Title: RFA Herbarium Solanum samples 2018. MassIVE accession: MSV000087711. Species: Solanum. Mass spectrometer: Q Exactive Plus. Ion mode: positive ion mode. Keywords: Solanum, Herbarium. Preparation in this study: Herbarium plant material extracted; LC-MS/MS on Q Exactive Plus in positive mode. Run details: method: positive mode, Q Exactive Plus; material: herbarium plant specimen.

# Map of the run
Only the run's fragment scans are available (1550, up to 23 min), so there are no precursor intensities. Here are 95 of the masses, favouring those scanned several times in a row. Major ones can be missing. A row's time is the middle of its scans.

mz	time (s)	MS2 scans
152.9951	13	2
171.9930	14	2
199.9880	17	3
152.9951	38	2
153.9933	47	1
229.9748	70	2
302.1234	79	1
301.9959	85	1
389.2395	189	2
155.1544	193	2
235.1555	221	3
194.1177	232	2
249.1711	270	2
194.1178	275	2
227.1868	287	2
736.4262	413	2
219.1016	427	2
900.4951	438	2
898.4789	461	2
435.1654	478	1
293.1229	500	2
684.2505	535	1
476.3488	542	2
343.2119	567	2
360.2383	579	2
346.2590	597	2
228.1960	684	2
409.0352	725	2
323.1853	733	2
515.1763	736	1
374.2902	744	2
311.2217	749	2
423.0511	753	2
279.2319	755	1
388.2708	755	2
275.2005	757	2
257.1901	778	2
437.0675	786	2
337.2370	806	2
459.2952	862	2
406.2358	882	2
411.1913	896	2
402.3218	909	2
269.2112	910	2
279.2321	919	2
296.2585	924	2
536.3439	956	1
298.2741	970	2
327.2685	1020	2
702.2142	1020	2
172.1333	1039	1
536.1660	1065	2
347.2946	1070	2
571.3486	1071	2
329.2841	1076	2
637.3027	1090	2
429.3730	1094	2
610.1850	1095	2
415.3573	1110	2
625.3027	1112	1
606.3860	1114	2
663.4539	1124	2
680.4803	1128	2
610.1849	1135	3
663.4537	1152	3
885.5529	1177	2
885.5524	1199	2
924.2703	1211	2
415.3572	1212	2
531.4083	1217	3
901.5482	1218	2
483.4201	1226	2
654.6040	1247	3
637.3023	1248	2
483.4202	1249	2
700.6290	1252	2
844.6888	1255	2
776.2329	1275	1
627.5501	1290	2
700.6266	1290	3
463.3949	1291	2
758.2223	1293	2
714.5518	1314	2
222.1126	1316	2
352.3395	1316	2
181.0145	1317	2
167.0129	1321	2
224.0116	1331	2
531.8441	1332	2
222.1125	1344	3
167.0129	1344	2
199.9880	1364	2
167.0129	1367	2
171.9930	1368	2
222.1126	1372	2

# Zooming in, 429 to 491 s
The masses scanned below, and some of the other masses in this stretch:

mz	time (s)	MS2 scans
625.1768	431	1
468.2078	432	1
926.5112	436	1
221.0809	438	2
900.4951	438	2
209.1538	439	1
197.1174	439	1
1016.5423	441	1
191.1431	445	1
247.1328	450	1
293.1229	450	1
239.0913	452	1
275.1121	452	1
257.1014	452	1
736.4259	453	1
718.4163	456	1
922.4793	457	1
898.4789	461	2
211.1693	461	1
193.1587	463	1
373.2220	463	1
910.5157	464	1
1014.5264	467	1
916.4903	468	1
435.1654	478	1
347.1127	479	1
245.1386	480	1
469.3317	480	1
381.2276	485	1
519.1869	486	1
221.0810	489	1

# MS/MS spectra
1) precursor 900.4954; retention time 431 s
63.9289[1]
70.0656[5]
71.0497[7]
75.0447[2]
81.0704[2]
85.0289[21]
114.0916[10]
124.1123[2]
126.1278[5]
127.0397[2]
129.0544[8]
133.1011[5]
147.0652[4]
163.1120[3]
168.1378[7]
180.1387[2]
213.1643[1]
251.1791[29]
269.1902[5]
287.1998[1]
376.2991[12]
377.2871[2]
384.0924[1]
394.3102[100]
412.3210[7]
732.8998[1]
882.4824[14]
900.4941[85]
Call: C45H74NO17+; most likely C45H73NO17 as [M+H]+. No structure assigned. (p = 0.91). Class: Steroids and steroid derivatives.
Fragment ions:
  70.0656 = C4H8N+
  71.0497 = C4H7O+
  85.0289 = C4H5O2+
  114.0916 = C6H12NO+
  126.1278 = C8H16N+
  129.0544 = C6H9O3+
  133.1011 = C10H13+
  147.0652 = C6H11O4+
  168.1378 = C10H18NO+
  251.1791 = C19H23+
  269.1902 = C19H25O+
  376.2991 = C27H38N+
  394.3102 = C27H40NO+
  412.3210 = C27H42NO2+
  900.4941 = C45H74NO17+ precursor

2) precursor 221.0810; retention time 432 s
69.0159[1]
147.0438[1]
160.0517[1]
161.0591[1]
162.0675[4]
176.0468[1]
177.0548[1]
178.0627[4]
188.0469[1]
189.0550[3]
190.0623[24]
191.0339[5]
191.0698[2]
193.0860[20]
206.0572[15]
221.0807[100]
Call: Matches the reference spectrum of 3,4,5-Trimethoxycinnamic acid. Formula C12H14O5, ion [M+H-H2O]+, structure COc1cc(C=CC(=O)O)cc(OC)c1OC.
Fragment ions:
  147.0438 = C9H7O2+ coumaroyl acylium
  161.0591 = C10H9O2+
  162.0675 = C10H10O2+•
  177.0548 = C10H9O3+ feruloyl acylium
  178.0627 = C10H10O3+•
  189.0550 = C11H9O3+
  190.0623 = C11H10O3+•
  191.0339 = C10H7O4+
  191.0698 = C11H11O3+
  193.0860 = C11H13O3+
  206.0572 = C11H10O4+•
  221.0807 = C12H13O4+ precursor

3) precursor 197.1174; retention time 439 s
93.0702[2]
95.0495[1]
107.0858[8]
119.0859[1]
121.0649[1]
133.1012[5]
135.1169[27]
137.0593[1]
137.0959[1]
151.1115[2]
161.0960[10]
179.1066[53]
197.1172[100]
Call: C11H16O3, seen as [M+H]+. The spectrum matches Loliolide, CC1(C)CC(O)CC2(C)OC(=O)C=C12 (MSI level 2). Regioisomers cannot be ruled out by MS2. Belongs to Benzofurans.
Fragment ions:
  93.0702 = C7H9+
  95.0495 = C6H7O+
  107.0858 = C8H11+
  119.0859 = C9H11+
  121.0649 = C8H9O+
  133.1012 = C10H13+
  135.1169 = C10H15+
  137.0593 = C8H9O2+
  137.0959 = C9H13O+
  151.1115 = C10H15O+
  161.0960 = C11H13O+
  179.1066 = C11H15O2+
  197.1172 = C11H17O3+ precursor

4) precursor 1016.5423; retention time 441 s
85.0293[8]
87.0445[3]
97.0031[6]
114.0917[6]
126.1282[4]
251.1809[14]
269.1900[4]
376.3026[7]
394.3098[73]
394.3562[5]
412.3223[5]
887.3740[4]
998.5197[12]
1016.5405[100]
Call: C50H82NO20+; most likely C50H81NO20 as [M+H]+. No structure assigned. (p = 0.71).
Fragment ions:
  85.0293 = C4H5O2+
  87.0445 = C4H7O2+
  114.0917 = C6H12NO+
  126.1282 = C8H16N+
  269.1900 = C19H25O+
  394.3098 = C27H40NO+
  412.3223 = C27H42NO2+
  1016.5405 = C50H82NO20+ precursor

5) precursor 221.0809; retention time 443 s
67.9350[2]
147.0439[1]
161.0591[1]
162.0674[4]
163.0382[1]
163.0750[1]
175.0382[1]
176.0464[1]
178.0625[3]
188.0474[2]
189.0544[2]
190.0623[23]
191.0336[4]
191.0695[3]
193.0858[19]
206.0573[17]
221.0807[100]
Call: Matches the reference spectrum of 3,4,5-Trimethoxycinnamic acid. Formula C12H14O5, ion [M+H-H2O]+, structure COc1cc(C=CC(=O)O)cc(OC)c1OC.
Fragment ions:
  147.0439 = C9H7O2+ coumaroyl acylium
  161.0591 = C10H9O2+
  162.0674 = C10H10O2+•
  163.0382 = C9H7O3+ caffeoyl acylium
  163.0750 = C10H11O2+
  175.0382 = C10H7O3+
  178.0625 = C10H10O3+•
  189.0544 = C11H9O3+
  190.0623 = C11H10O3+•
  191.0336 = C10H7O4+
  191.0695 = C11H11O3+
  193.0858 = C11H13O3+
  206.0573 = C11H10O4+•
  221.0807 = C12H13O4+ precursor

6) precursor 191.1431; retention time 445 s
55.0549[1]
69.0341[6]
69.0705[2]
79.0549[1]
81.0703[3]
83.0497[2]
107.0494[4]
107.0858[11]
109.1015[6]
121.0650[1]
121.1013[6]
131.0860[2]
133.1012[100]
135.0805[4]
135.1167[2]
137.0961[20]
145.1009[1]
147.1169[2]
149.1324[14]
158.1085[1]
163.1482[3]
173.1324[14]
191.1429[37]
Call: Ion formula C13H19O+; adduct and structure open. (p = 1.00).
Candidates, with the chance of each:
  CC1=CC(=O)CC(C)(C)C1C=CC(C)O as [M+H-H2O]+, p=9%
  4-(2,6,6-Trimethylcyclohexa-1,3-dienyl)but-3-en-2-one, CC(=O)C=CC1=C(C)C=CCC1(C)C as [M+H]+, p=5%
  CC(=O)C=CC1C(C)=CCC(O)C1(C)C as [M+H-H2O]+, p=4%
  Megastigmatrienone, C=CC=CC1C(C)=CC(=O)CC1(C)C as [M+H]+, p=3%
  other, p=79%
Fragment ions:
  69.0341 = C4H5O+
  107.0858 = C8H11+
  109.1015 = C8H13+
  121.1013 = C9H13+
  133.1012 = C10H13+
  137.0961 = C9H13O+
  149.1324 = C11H17+
  173.1324 = C13H17+
  191.1429 = C13H19O+ precursor

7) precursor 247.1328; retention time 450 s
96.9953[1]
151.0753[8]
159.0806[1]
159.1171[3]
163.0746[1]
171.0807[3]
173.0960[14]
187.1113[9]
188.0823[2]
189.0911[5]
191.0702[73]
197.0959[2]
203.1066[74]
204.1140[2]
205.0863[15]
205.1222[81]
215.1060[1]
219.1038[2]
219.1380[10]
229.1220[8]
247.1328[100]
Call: Ion formula C15H19O3+; adduct and structure open. (p = 1.00).
Fragment ions:
  151.0753 = C9H11O2+
  173.0960 = C12H13O+
  187.1113 = C13H15O+
  189.0911 = C12H13O2+
  191.0702 = C11H11O3+
  203.1066 = C13H15O2+
  205.0863 = C12H13O3+
  205.1222 = C13H17O2+
  219.1380 = C14H19O2+
  229.1220 = C15H17O2+
  247.1328 = C15H19O3+ precursor

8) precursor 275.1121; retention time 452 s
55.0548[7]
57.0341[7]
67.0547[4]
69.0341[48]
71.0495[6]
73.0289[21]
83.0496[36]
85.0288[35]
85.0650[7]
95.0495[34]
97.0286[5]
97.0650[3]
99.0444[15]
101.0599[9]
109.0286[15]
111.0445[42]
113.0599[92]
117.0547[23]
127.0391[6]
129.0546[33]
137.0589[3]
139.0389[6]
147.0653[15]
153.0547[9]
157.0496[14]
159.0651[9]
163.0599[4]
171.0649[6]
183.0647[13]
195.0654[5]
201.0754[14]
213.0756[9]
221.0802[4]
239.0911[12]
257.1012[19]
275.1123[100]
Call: Ion formula probably C12H19O7+. (p = 0.73).
Fragment ions:
  55.0548 = C4H7+
  57.0341 = C3H5O+
  69.0341 = C4H5O+
  71.0495 = C4H7O+
  73.0289 = C3H5O2+
  83.0496 = C5H7O+
  85.0288 = C4H5O2+
  85.0650 = C5H9O+
  95.0495 = C6H7O+
  97.0286 = C5H5O2+
  99.0444 = C5H7O2+
  101.0599 = C5H9O2+
  109.0286 = C6H5O2+
  111.0445 = C6H7O2+
  113.0599 = C6H9O2+
  117.0547 = C5H9O3+
  127.0391 = C6H7O3+
  129.0546 = C6H9O3+
  139.0389 = C7H7O3+
  147.0653 = C6H11O4+
  153.0547 = C8H9O3+
  157.0496 = C7H9O4+
  159.0651 = C7H11O4+
  163.0599 = C6H11O5+
  171.0649 = C8H11O4+
  183.0647 = C9H11O4+
  195.0654 = C10H11O4+
  201.0754 = C9H13O5+
  213.0756 = C10H13O5+
  221.0802 = C12H13O4+
  239.0911 = C12H15O5+
  275.1123 = C12H19O7+ precursor

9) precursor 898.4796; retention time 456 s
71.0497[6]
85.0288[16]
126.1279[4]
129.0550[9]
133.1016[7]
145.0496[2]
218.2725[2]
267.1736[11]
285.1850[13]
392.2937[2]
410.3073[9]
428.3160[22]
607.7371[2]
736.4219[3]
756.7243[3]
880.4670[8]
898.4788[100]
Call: C45H72NO17+; most likely C45H71NO17 as [M+H]+. No structure assigned. (p = 0.97). Class: Steroids and steroid derivatives.
Candidates for C45H71NO17 [M+H]+, with the chance of each:
  CC1CCC2(NC1)OC1CC3C4C(=O)C=C5CC(OC6OC(CO)C(O)C(OC7OC(CO)C(O)C(O)C7O)C6OC6OC(C)C(O)C(O)C6O)CCC5(C)C4CCC3(C)C1C2C (in silico), p=15%
  other, p=85%
Fragment ions:
  71.0497 = C4H7O+
  85.0288 = C4H5O2+
  126.1279 = C8H16N+
  129.0550 = C6H9O3+
  133.1016 = C10H13+
  145.0496 = C6H9O4+
  267.1736 = C19H23O+
  285.1850 = C19H25O2+
  428.3160 = C27H42NO3+
  880.4670 = C45H70NO16+
  898.4788 = C45H72NO17+ precursor

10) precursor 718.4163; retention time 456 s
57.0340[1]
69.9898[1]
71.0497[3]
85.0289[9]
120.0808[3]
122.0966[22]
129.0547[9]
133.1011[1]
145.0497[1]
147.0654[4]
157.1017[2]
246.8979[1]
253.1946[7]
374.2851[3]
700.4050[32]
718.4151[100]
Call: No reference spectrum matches. Formula candidates: C39H60NO11+, score 0.88. The first would be C39H59NO11 as [M+H]+. If C39H60NO11+: assigned product ions: 700.4050 C39H58NO10+, 374.2851 C27H36N+, 253.1946 C19H25+, 157.1017 C12H13+, 147.0654 C6H11O4+, 129.0547 C6H9O3+, 122.0966 C8H12N+, 120.0808 C8H10N+, 85.0289 C4H5O2+, 71.0497 C4H7O+. Mass differences fit H2O to 700.4050.

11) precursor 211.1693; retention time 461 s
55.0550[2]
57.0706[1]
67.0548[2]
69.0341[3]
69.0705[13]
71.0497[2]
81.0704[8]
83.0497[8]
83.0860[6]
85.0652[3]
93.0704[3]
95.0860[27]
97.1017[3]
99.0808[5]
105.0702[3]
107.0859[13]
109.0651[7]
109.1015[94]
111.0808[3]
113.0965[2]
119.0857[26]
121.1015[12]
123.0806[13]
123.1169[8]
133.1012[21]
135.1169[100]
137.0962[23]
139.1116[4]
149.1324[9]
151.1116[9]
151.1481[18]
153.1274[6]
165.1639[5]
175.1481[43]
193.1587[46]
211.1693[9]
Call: Ion formula C13H23O2+; adduct and structure open. Possibly formed in the source. (p = 1.00).
Fragment ions:
  69.0705 = C5H9+
  81.0704 = C6H9+
  83.0497 = C5H7O+
  83.0860 = C6H11+
  95.0860 = C7H11+
  99.0808 = C6H11O+
  107.0859 = C8H11+
  109.0651 = C7H9O+
  109.1015 = C8H13+
  121.1015 = C9H13+
  123.0806 = C8H11O+
  123.1169 = C9H15+
  133.1012 = C10H13+
  135.1169 = C10H15+
  137.0962 = C9H13O+
  149.1324 = C11H17+
  151.1116 = C10H15O+
  151.1481 = C11H19+
  153.1274 = C10H17O+
  165.1639 = C12H21+
  175.1481 = C13H19+
  193.1587 = C13H21O+
  211.1693 = C13H23O2+ precursor

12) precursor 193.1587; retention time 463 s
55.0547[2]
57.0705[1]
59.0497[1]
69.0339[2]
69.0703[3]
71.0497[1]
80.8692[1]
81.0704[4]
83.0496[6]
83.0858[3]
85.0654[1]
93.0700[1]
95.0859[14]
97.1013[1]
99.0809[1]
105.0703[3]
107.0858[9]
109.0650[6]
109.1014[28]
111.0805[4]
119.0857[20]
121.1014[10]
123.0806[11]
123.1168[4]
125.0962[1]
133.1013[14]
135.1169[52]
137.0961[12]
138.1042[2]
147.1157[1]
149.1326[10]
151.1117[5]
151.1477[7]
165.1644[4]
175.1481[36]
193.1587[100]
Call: Ion formula C13H21O+; adduct and structure open. Possibly formed in the source. (p = 1.00).
Fragment ions:
  69.0339 = C4H5O+
  69.0703 = C5H9+
  81.0704 = C6H9+
  83.0496 = C5H7O+
  83.0858 = C6H11+
  95.0859 = C7H11+
  105.0703 = C8H9+
  107.0858 = C8H11+
  109.0650 = C7H9O+
  109.1014 = C8H13+
  111.0805 = C7H11O+
  119.0857 = C9H11+
  121.1014 = C9H13+
  123.0806 = C8H11O+
  123.1168 = C9H15+
  133.1013 = C10H13+
  135.1169 = C10H15+
  137.0961 = C9H13O+
  149.1326 = C11H17+
  151.1117 = C10H15O+
  151.1477 = C11H19+
  165.1644 = C12H21+
  175.1481 = C13H19+
  193.1587 = C13H21O+ precursor

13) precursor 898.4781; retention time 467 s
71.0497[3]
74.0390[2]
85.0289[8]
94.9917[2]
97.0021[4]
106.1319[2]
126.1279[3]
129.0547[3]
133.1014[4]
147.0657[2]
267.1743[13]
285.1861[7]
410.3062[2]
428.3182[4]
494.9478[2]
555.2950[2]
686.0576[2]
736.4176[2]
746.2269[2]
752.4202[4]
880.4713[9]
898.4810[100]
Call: C45H72NO17+; most likely C45H71NO17 as [M+H]+. No structure assigned. (p = 0.94). Class: Steroids and steroid derivatives.
Candidates for C45H71NO17 [M+H]+, with the chance of each:
  CC1CCC2(NC1)OC1CC3C4C(=O)C=C5CC(OC6OC(CO)C(O)C(OC7OC(CO)C(O)C(O)C7O)C6OC6OC(C)C(O)C(O)C6O)CCC5(C)C4CCC3(C)C1C2C (in silico), p=15%
  other, p=85%
Fragment ions:
  71.0497 = C4H7O+
  85.0289 = C4H5O2+
  126.1279 = C8H16N+
  129.0547 = C6H9O3+
  133.1014 = C10H13+
  147.0657 = C6H11O4+
  267.1743 = C19H23O+
  285.1861 = C19H25O2+
  410.3062 = C27H40NO2+
  555.2950 = C32H43O8+
  736.4176 = C43H60O10+•
  880.4713 = C45H70NO16+
  898.4810 = C45H72NO17+ precursor

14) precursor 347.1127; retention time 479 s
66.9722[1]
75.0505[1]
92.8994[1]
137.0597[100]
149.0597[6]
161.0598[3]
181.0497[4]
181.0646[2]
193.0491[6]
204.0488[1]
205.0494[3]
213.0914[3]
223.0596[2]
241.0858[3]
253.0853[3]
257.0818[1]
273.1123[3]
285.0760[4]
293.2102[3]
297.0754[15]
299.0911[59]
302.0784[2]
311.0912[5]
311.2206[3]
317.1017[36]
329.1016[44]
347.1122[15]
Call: Tentatively COc1cc(C2Oc3c(OC)cc(C(=O)O)cc3C2CO)ccc1O (C18H18O7, [M+H]+). (p = 0.52).
Candidates for C18H18O7 [M+H]+, with the chance of each:
  COc1cc(C2Oc3c(OC)cc(C(=O)O)cc3C2CO)ccc1O, p=52%
  other, p=48%
Fragment ions:
  137.0597 = C8H9O2+
  149.0597 = C9H9O2+
  181.0497 = C9H9O4+
  193.0491 = C10H9O4+
  297.0754 = C17H13O5+
  299.0911 = C17H15O5+
  311.0912 = C18H15O5+
  317.1017 = C17H17O6+
  329.1016 = C18H17O6+
  347.1122 = C18H19O7+ precursor

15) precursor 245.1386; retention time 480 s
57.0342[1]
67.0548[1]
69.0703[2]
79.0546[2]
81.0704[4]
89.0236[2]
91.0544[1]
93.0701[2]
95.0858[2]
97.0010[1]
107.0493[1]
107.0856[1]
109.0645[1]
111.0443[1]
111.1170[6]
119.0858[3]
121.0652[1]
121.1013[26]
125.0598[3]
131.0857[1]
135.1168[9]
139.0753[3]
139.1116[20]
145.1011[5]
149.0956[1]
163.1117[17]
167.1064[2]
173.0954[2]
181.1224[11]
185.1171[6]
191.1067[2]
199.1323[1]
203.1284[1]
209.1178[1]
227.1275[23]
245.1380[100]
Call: C12H21O5+; most likely C12H20O5 as [M+H]+. No structure assigned. (p = 0.93).
Candidates for C12H20O5 [M+H]+, with the chance of each:
  Pandangolide 1a, CC1CCCCCC(O)C(=O)C(O)CC(=O)O1, p=9%
  6-[5-(carboxymethyl)oxolan-2-yl]hexanoic acid, O=C(O)CCCCCC1CCC(CC(=O)O)O1, p=5%
  O=C(O)CCCCCCCC1OC(=O)CC1O, p=3%
  other, p=83%
Fragment ions:
  69.0703 = C5H9+
  79.0546 = C6H7+
  81.0704 = C6H9+
  89.0236 = C3H5O3+
  93.0701 = C7H9+
  95.0858 = C7H11+
  107.0493 = C7H7O+
  107.0856 = C8H11+
  111.1170 = C8H15+
  119.0858 = C9H11+
  121.1013 = C9H13+
  125.0598 = C7H9O2+
  135.1168 = C10H15+
  139.0753 = C8H11O2+
  139.1116 = C9H15O+
  145.1011 = C11H13+
  149.0956 = C10H13O+
  163.1117 = C11H15O+
  167.1064 = C10H15O2+
  173.0954 = C12H13O+
  181.1224 = C11H17O2+
  185.1171 = C10H17O3+
  191.1067 = C12H15O2+
  209.1178 = C12H17O3+
  227.1275 = C12H19O4+
  245.1380 = C12H21O5+ precursor

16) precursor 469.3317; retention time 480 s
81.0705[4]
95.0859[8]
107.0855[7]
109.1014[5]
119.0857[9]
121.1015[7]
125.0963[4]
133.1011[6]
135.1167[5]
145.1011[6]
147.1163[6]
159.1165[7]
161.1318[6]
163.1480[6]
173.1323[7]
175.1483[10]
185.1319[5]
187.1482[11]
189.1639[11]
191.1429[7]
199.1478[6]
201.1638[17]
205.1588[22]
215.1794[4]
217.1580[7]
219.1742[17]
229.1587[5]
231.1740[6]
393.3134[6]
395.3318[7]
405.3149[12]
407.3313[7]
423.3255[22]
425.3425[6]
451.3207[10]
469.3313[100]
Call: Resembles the [M+H]+ spectrum of a known compound (C=C(C)C1CCC2(C(=O)O)CCC3(C)C(CCC4C5(C)CCC(=O)C(C)(C)C5C(O)CC43C)C12, m/z 471.3469); the precursor differs by -H2. Ion C30H45O4+, neutral C30H44O4. The link is tentative.
Fragment ions:
  81.0705 = C6H9+
  95.0859 = C7H11+
  107.0855 = C8H11+
  109.1014 = C8H13+
  119.0857 = C9H11+
  121.1015 = C9H13+
  133.1011 = C10H13+
  135.1167 = C10H15+
  145.1011 = C11H13+
  147.1163 = C11H15+
  159.1165 = C12H15+
  161.1318 = C12H17+
  163.1480 = C12H19+
  173.1323 = C13H17+
  175.1483 = C13H19+
  185.1319 = C14H17+
  187.1482 = C14H19+
  189.1639 = C14H21+
  191.1429 = C13H19O+
  199.1478 = C15H19+
  201.1638 = C15H21+
  205.1588 = C14H21O+
  215.1794 = C16H23+
  217.1580 = C15H21O+
  219.1742 = C15H23O+
  229.1587 = C16H21O+
  231.1740 = C16H23O+
  405.3149 = C29H41O+
  407.3313 = C29H43O+
  451.3207 = C30H43O3+
  469.3313 = C30H45O4+ precursor

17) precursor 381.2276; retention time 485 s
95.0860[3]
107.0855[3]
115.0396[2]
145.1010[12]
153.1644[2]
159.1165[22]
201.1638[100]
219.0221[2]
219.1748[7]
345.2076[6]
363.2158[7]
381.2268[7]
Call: Ion formula probably C21H33O6+. (p = 0.86).
Fragment ions:
  145.1010 = C11H13+
  159.1165 = C12H15+
  201.1638 = C15H21+
  219.1748 = C15H23O+
  381.2268 = C21H33O6+ precursor

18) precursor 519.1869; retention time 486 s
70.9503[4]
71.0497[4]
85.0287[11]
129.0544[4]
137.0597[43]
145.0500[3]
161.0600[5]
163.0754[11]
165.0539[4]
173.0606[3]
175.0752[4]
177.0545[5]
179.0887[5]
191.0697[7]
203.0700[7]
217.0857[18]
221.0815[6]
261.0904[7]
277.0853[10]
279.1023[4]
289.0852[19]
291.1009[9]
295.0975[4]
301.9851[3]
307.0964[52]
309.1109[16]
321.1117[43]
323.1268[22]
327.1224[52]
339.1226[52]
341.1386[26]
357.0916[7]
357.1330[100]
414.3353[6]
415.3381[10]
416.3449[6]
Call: Ion formula C26H31O11+; adduct and structure open. (p = 0.98).
Fragment ions:
  71.0497 = C4H7O+
  85.0287 = C4H5O2+
  129.0544 = C6H9O3+
  137.0597 = C8H9O2+
  161.0600 = C10H9O2+
  163.0754 = C10H11O2+
  165.0539 = C9H9O3+
  177.0545 = C10H9O3+
  191.0697 = C11H11O3+
  203.0700 = C12H11O3+
  217.0857 = C13H13O3+
  221.0815 = C12H13O4+
  261.0904 = C18H13O2+
  277.0853 = C18H13O3+
  291.1009 = C19H15O3+
  295.0975 = C18H15O4+
  307.0964 = C19H15O4+
  321.1117 = C20H17O4+
  327.1224 = C19H19O5+
  339.1226 = C20H19O5+
  341.1386 = C20H21O5+
  357.1330 = C20H21O6+

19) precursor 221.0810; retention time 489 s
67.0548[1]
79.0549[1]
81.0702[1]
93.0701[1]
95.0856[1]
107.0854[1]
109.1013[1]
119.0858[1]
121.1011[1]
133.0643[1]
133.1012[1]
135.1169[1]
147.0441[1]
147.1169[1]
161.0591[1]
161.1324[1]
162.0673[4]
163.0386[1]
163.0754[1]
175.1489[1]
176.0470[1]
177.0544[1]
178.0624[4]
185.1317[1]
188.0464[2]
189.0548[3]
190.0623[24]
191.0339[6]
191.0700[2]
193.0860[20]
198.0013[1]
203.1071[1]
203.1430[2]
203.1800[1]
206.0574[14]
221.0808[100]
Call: Ion formula C12H13O4+; adduct and structure open. (p = 1.00). Class: Cinnamic acids and derivatives.
Fragment ions:
  93.0701 = C7H9+
  107.0854 = C8H11+
  119.0858 = C9H11+
  133.1012 = C10H13+
  162.0673 = C10H10O2+•
  177.0544 = C10H9O3+
  178.0624 = C10H10O3+•
  189.0548 = C11H9O3+
  190.0623 = C11H10O3+•
  191.0339 = C10H7O4+
  191.0700 = C11H11O3+
  193.0860 = C11H13O3+
  206.0574 = C11H10O4+•
  221.0808 = C12H13O4+ precursor

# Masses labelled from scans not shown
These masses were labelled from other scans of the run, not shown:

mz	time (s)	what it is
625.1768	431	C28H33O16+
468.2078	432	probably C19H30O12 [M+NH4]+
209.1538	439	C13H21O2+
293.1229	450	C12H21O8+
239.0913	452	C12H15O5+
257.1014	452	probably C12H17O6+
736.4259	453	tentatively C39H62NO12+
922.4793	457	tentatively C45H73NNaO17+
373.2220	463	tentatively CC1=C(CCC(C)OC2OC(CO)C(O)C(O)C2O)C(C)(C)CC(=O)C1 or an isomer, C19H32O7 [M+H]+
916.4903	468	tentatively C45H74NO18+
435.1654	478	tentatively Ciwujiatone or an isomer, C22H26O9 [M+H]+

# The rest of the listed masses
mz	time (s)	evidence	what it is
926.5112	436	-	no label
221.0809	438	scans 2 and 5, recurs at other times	putatively 3,4,5-Trimethoxycinnamic acid, C12H14O5 [M+H-H2O]+ (perhaps background, or a peak's tail)
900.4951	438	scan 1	probably C45H73NO17 [M+H]+
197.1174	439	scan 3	putatively Loliolide, C11H16O3 [M+H]+
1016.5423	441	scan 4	probably C50H81NO20 [M+H]+
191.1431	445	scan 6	C13H19O+
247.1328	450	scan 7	C15H19O3+
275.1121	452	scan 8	tentatively C12H19O7+
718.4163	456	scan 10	no label
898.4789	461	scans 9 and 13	probably C45H71NO17 [M+H]+
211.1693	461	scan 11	C13H23O2+
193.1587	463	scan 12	C13H21O+
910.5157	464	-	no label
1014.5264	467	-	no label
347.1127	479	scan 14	tentatively COc1cc(C2Oc3c(OC)cc(C(=O)O)cc3C2CO)ccc1O, C18H18O7 [M+H]+
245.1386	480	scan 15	probably C12H20O5 [M+H]+
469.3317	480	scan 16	probably C30H44O4 [M+H]+
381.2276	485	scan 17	tentatively C21H33O6+
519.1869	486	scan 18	C26H31O11+
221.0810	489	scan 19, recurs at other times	C12H13O4+ (perhaps background, or a peak's tail)